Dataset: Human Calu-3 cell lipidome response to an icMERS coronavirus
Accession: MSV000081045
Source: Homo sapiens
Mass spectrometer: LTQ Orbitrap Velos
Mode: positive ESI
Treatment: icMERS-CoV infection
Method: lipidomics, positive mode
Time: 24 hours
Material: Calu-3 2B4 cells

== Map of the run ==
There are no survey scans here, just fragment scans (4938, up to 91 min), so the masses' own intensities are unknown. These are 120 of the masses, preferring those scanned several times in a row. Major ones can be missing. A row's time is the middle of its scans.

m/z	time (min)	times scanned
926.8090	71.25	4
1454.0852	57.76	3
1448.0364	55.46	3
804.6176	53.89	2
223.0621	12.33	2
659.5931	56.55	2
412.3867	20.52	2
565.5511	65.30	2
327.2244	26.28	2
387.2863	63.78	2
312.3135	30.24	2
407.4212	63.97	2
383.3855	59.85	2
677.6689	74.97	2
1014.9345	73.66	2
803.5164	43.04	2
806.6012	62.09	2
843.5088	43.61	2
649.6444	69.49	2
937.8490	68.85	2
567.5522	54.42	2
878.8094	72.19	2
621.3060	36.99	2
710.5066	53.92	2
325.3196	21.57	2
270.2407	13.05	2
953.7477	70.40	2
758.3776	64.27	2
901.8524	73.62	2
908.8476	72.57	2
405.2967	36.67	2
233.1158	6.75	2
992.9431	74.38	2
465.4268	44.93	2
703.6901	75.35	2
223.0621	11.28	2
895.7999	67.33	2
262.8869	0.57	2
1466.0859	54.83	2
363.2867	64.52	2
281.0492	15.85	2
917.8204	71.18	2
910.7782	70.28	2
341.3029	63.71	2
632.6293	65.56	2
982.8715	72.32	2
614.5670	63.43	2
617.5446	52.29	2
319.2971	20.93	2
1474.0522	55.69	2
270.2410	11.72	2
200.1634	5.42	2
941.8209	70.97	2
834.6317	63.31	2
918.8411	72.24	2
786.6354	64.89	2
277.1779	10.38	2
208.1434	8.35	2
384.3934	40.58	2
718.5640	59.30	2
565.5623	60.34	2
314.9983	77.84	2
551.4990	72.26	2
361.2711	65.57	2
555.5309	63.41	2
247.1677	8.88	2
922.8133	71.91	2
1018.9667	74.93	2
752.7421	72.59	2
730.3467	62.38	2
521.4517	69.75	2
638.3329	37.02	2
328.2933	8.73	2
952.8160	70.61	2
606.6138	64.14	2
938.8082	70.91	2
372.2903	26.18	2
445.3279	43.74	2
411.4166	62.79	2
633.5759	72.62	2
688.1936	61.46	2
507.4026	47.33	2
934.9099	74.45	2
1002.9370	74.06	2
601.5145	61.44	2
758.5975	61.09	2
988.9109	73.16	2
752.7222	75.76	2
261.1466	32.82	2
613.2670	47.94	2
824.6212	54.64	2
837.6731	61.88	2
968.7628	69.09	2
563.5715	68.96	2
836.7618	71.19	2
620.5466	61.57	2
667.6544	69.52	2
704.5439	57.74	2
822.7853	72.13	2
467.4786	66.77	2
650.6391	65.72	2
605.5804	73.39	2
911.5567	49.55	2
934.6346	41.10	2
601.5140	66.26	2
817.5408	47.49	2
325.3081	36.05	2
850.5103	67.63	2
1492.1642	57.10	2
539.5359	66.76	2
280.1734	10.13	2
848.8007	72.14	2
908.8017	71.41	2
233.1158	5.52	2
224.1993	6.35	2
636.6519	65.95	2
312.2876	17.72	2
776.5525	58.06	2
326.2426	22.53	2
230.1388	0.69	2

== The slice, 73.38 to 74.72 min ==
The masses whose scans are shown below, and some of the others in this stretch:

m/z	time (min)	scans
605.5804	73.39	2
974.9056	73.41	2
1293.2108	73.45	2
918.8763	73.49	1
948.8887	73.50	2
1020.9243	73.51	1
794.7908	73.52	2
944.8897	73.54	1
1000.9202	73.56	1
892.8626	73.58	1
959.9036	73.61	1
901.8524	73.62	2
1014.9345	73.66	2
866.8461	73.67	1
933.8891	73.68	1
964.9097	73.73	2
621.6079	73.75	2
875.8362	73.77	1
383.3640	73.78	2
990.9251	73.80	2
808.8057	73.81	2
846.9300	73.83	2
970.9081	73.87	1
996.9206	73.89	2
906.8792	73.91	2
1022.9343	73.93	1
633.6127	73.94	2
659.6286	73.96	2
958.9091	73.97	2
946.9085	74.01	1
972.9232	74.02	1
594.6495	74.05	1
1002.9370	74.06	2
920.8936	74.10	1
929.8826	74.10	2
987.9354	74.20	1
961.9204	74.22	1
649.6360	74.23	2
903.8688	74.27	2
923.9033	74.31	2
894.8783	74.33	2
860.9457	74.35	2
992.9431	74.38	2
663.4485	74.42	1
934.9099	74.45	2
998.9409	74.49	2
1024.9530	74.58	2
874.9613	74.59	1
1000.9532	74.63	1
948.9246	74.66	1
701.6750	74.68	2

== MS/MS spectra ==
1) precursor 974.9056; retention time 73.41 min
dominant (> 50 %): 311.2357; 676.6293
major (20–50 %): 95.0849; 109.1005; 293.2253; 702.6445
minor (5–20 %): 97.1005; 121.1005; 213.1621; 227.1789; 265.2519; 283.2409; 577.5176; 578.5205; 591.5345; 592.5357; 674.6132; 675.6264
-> Assigned ions: 311.2357 C22H31O+, 293.2253 C22H29+. Likely formula C62H116O6 ([M+NH4]+, ion C62H120NO6+). Likely class: Glycerolipids.

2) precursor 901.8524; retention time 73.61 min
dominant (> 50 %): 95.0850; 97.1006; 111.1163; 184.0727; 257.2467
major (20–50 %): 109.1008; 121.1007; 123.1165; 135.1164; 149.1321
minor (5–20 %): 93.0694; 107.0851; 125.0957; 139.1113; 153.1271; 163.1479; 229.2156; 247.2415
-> Small ions: 121.1007 C9H13+, 111.1163 C8H15+, 109.1008 C8H13+, 97.1006 C7H13+, 95.0850 C7H11+.

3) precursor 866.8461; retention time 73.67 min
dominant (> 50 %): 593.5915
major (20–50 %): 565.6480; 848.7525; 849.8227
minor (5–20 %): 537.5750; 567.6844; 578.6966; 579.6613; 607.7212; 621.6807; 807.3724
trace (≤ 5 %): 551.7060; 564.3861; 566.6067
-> Mass differences fit NH3 to 849.8227. Tentative composition C55H112NO5+.

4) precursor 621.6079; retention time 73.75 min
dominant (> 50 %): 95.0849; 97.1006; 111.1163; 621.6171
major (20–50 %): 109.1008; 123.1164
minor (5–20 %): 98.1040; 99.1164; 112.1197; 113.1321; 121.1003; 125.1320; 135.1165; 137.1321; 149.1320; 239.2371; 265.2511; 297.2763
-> Small ions: 123.1164 C9H15+, 111.1163 C8H15+, 109.1008 C8H13+, 97.1006 C7H13+, 95.0849 C7H11+.

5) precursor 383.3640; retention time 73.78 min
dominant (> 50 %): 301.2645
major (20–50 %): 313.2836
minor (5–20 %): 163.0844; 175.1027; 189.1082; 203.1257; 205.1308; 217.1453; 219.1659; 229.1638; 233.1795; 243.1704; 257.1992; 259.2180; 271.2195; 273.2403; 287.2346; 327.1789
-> Composition C28H47+; not identified further. A better scan would help confirm this. Much of the strong signal is not assigned to this ion.

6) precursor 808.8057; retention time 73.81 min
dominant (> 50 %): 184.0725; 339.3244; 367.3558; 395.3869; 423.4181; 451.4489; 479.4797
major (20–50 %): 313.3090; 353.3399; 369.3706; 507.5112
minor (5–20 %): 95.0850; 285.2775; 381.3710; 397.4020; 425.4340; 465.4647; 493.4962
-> Small ions: 95.0850 C7H11+.

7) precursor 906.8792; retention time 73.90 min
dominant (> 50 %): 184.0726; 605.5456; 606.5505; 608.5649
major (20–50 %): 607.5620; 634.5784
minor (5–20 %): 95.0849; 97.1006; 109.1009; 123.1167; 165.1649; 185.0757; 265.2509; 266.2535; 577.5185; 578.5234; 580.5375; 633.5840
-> Small ions: 123.1167 C9H15+, 109.1009 C8H13+, 97.1006 C7H13+, 95.0849 C7H11+.

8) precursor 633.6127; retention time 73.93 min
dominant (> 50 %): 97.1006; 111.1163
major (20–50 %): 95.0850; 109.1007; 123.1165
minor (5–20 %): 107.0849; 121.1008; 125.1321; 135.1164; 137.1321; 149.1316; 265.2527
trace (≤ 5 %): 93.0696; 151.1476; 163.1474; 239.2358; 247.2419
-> Formula candidates: C42H81O3+, score 0.85. Top candidate: [M+H]+ of C42H80O3. Under C42H81O3+: assigned product ions: 135.1164 C10H15+, 123.1165 C9H15+, 111.1163 C8H15+, 109.1007 C8H13+, 97.1006 C7H13+, 95.0850 C7H11+.

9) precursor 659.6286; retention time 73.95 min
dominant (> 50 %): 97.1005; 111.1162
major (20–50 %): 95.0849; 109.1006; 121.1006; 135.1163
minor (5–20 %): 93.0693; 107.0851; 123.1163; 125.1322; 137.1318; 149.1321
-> Formula candidates: C44H83O3+, score 0.85. Top candidate: [M+H]+ of C44H82O3. Under C44H83O3+: fragments: 111.1162 C8H15+, 97.1005 C7H13+.

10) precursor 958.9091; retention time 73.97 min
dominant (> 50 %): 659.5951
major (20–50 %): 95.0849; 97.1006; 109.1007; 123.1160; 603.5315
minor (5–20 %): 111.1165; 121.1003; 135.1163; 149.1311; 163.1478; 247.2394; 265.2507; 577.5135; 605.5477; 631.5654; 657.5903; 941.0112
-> Tentative composition C62H120NO5+. A better scan would help confirm this.

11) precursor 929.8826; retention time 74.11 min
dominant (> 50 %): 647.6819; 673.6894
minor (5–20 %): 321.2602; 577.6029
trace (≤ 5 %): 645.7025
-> Tentative composition C61H117O5+. Another ion of the same compound would help confirm this.

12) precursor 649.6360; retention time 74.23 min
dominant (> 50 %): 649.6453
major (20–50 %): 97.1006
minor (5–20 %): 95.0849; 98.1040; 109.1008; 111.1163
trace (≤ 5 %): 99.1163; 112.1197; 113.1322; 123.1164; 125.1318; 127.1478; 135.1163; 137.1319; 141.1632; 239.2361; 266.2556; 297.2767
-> Small ions: 113.1322 C8H17+, 111.1163 C8H15+, 109.1008 C8H13+, 97.1006 C7H13+, 95.0849 C7H11+.

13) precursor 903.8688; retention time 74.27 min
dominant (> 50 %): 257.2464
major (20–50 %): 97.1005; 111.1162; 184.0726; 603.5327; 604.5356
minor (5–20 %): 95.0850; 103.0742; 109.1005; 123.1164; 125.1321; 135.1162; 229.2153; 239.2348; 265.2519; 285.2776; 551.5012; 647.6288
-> Fragments: 257.2464 C16H33O2+, 111.1162 C8H15+, 97.1005 C7H13+. Tentative composition C59H115O5+.

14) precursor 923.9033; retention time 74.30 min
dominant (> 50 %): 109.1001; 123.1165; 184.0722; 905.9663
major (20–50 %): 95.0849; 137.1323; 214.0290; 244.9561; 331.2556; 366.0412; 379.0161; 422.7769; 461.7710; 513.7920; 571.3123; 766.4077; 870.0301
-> Small ions: 137.1323 C10H17+, 123.1165 C9H15+, 109.1001 C8H13+, 95.0849 C7H11+.

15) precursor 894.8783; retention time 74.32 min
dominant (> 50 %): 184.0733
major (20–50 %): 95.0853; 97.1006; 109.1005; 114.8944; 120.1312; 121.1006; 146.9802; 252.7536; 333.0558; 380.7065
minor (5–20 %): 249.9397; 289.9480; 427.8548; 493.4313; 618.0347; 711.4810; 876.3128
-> Small ions: 121.1006 C9H13+, 109.1005 C8H13+, 97.1006 C7H13+, 95.0853 C7H11+.

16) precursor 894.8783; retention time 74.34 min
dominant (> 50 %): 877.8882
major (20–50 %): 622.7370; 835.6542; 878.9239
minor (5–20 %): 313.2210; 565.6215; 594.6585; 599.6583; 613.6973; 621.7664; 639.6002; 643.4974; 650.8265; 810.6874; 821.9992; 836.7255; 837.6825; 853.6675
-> Tentative composition C57H116NO5+. A better scan would help confirm this.

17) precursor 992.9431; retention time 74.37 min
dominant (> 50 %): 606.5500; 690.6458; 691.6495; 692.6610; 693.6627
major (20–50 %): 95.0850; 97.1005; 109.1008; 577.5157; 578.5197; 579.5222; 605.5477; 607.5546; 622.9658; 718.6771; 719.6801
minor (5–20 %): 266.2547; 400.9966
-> Tentative composition C63H124NO6+. What was isolated is the M+2 isotope of that ion.

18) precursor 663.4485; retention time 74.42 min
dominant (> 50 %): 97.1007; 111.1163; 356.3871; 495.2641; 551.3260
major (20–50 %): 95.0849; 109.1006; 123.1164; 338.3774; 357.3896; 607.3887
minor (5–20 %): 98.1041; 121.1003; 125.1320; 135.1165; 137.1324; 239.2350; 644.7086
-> Mass differences fit C4H8 to 607.3887. Assigned ions: 551.3260 C34H48O4P+, 495.2641 C30H40O4P+. Tentative composition C42H64O4P+.
Candidates for C42H63O4P [M+H]+, with the chance of each: Tris(2,4-di-tert-butylphenyl)phosphate, CC(C)(C)c1ccc(OP(=O)(Oc2ccc(C(C)(C)C)cc2C(C)(C)C)Oc2ccc(C(C)(C)C)cc2C(C)(C)C)c(C(C)(C)C)c1: 21% | other: 79%

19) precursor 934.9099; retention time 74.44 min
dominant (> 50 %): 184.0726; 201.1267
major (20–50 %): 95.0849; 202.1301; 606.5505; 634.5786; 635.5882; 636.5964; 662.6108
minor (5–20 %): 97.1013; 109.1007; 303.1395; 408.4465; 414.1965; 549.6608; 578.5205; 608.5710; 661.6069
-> Small ions: 109.1007 C8H13+, 97.1013 C7H13+, 95.0849 C7H11+.

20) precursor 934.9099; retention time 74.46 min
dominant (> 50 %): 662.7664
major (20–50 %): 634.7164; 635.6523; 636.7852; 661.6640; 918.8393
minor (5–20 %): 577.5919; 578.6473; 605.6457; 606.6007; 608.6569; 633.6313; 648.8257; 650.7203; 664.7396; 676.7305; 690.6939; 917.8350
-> Tentative composition C60H120NO5+. A better scan would help confirm this.

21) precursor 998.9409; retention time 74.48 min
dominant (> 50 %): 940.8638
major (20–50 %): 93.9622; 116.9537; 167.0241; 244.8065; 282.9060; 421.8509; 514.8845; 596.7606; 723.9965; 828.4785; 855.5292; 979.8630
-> Tentative composition C65H124NO5+. A better scan would help confirm this.

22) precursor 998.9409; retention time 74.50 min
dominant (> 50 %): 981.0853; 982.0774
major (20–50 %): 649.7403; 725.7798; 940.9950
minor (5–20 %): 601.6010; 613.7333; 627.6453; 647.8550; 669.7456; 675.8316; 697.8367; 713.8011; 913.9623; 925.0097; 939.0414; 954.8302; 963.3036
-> Tentative composition C65H124NO5+. A better scan would help confirm this.

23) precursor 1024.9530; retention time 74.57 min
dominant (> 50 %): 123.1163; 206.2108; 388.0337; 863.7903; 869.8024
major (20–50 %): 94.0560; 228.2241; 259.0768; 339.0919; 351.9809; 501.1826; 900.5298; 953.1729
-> Tentative composition C67H126NO5+. A better scan would help confirm this.

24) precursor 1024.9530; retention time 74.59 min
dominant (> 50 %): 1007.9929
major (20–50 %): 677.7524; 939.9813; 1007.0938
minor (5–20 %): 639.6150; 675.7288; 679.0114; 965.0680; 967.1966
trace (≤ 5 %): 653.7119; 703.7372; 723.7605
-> Tentative composition C67H126NO5+. A better scan would help confirm this.

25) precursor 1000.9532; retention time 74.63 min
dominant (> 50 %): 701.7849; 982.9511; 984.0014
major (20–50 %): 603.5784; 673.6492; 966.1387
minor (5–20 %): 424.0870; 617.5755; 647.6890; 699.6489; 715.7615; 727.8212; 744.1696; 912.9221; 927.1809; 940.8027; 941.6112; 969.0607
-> Assigned ions: 982.9511 C65H124NO4+, 701.7849 C50H101+, 673.6492 C45H85O3+. Tentative composition C65H126NO5+.

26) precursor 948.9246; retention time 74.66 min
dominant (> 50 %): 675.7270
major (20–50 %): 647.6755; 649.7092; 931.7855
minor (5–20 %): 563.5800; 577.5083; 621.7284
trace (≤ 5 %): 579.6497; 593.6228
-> Tentative composition C61H122NO5+.

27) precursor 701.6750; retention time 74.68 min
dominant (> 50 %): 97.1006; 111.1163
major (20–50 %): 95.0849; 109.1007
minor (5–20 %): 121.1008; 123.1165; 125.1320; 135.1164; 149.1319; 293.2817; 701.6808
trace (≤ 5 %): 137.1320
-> Formula candidates: C47H89O3+, score 0.89. Top candidate: [M+H]+ of C47H88O3. Under C47H89O3+: assigned product ions: 111.1163 C8H15+, 97.1006 C7H13+.

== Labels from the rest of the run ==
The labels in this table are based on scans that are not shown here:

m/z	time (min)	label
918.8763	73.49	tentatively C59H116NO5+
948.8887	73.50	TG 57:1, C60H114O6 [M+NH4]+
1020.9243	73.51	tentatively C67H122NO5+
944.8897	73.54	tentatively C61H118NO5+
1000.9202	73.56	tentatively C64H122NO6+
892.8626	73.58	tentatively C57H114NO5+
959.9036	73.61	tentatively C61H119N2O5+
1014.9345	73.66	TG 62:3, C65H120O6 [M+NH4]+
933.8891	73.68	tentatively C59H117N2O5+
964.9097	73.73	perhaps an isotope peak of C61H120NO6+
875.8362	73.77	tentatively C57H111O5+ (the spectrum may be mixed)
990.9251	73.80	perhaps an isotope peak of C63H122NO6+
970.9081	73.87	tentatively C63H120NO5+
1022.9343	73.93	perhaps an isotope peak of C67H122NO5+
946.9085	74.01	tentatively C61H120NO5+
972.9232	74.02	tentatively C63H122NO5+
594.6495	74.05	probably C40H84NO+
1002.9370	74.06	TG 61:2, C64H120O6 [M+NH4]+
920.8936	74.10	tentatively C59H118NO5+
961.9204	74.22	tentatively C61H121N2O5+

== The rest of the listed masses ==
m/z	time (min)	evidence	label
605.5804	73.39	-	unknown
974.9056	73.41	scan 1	probably C62H116O6 [M+NH4]+
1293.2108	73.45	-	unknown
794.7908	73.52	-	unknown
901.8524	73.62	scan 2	unknown
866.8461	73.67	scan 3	tentatively C55H112NO5+
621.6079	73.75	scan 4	unknown
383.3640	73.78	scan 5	probably C28H47+ (the spectrum may be mixed)
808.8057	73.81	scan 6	unknown
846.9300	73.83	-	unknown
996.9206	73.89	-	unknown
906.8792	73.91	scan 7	unknown
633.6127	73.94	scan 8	unknown
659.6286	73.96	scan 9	unknown
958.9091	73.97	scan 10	tentatively C62H120NO5+
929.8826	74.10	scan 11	tentatively C61H117O5+
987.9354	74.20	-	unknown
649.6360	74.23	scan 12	unknown
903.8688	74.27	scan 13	tentatively C59H115O5+
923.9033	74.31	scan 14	unknown
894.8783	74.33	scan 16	tentatively C57H116NO5+
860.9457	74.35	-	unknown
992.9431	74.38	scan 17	perhaps an isotope peak of C63H124NO6+
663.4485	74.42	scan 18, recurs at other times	tentatively C42H64O4P+ (perhaps background, or a peak's tail)
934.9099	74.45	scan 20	tentatively C60H120NO5+
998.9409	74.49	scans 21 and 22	tentatively C65H124NO5+
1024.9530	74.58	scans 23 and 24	tentatively C67H126NO5+
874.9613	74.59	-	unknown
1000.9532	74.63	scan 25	tentatively C65H126NO5+
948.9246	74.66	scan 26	tentatively C61H122NO5+
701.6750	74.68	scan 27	unknown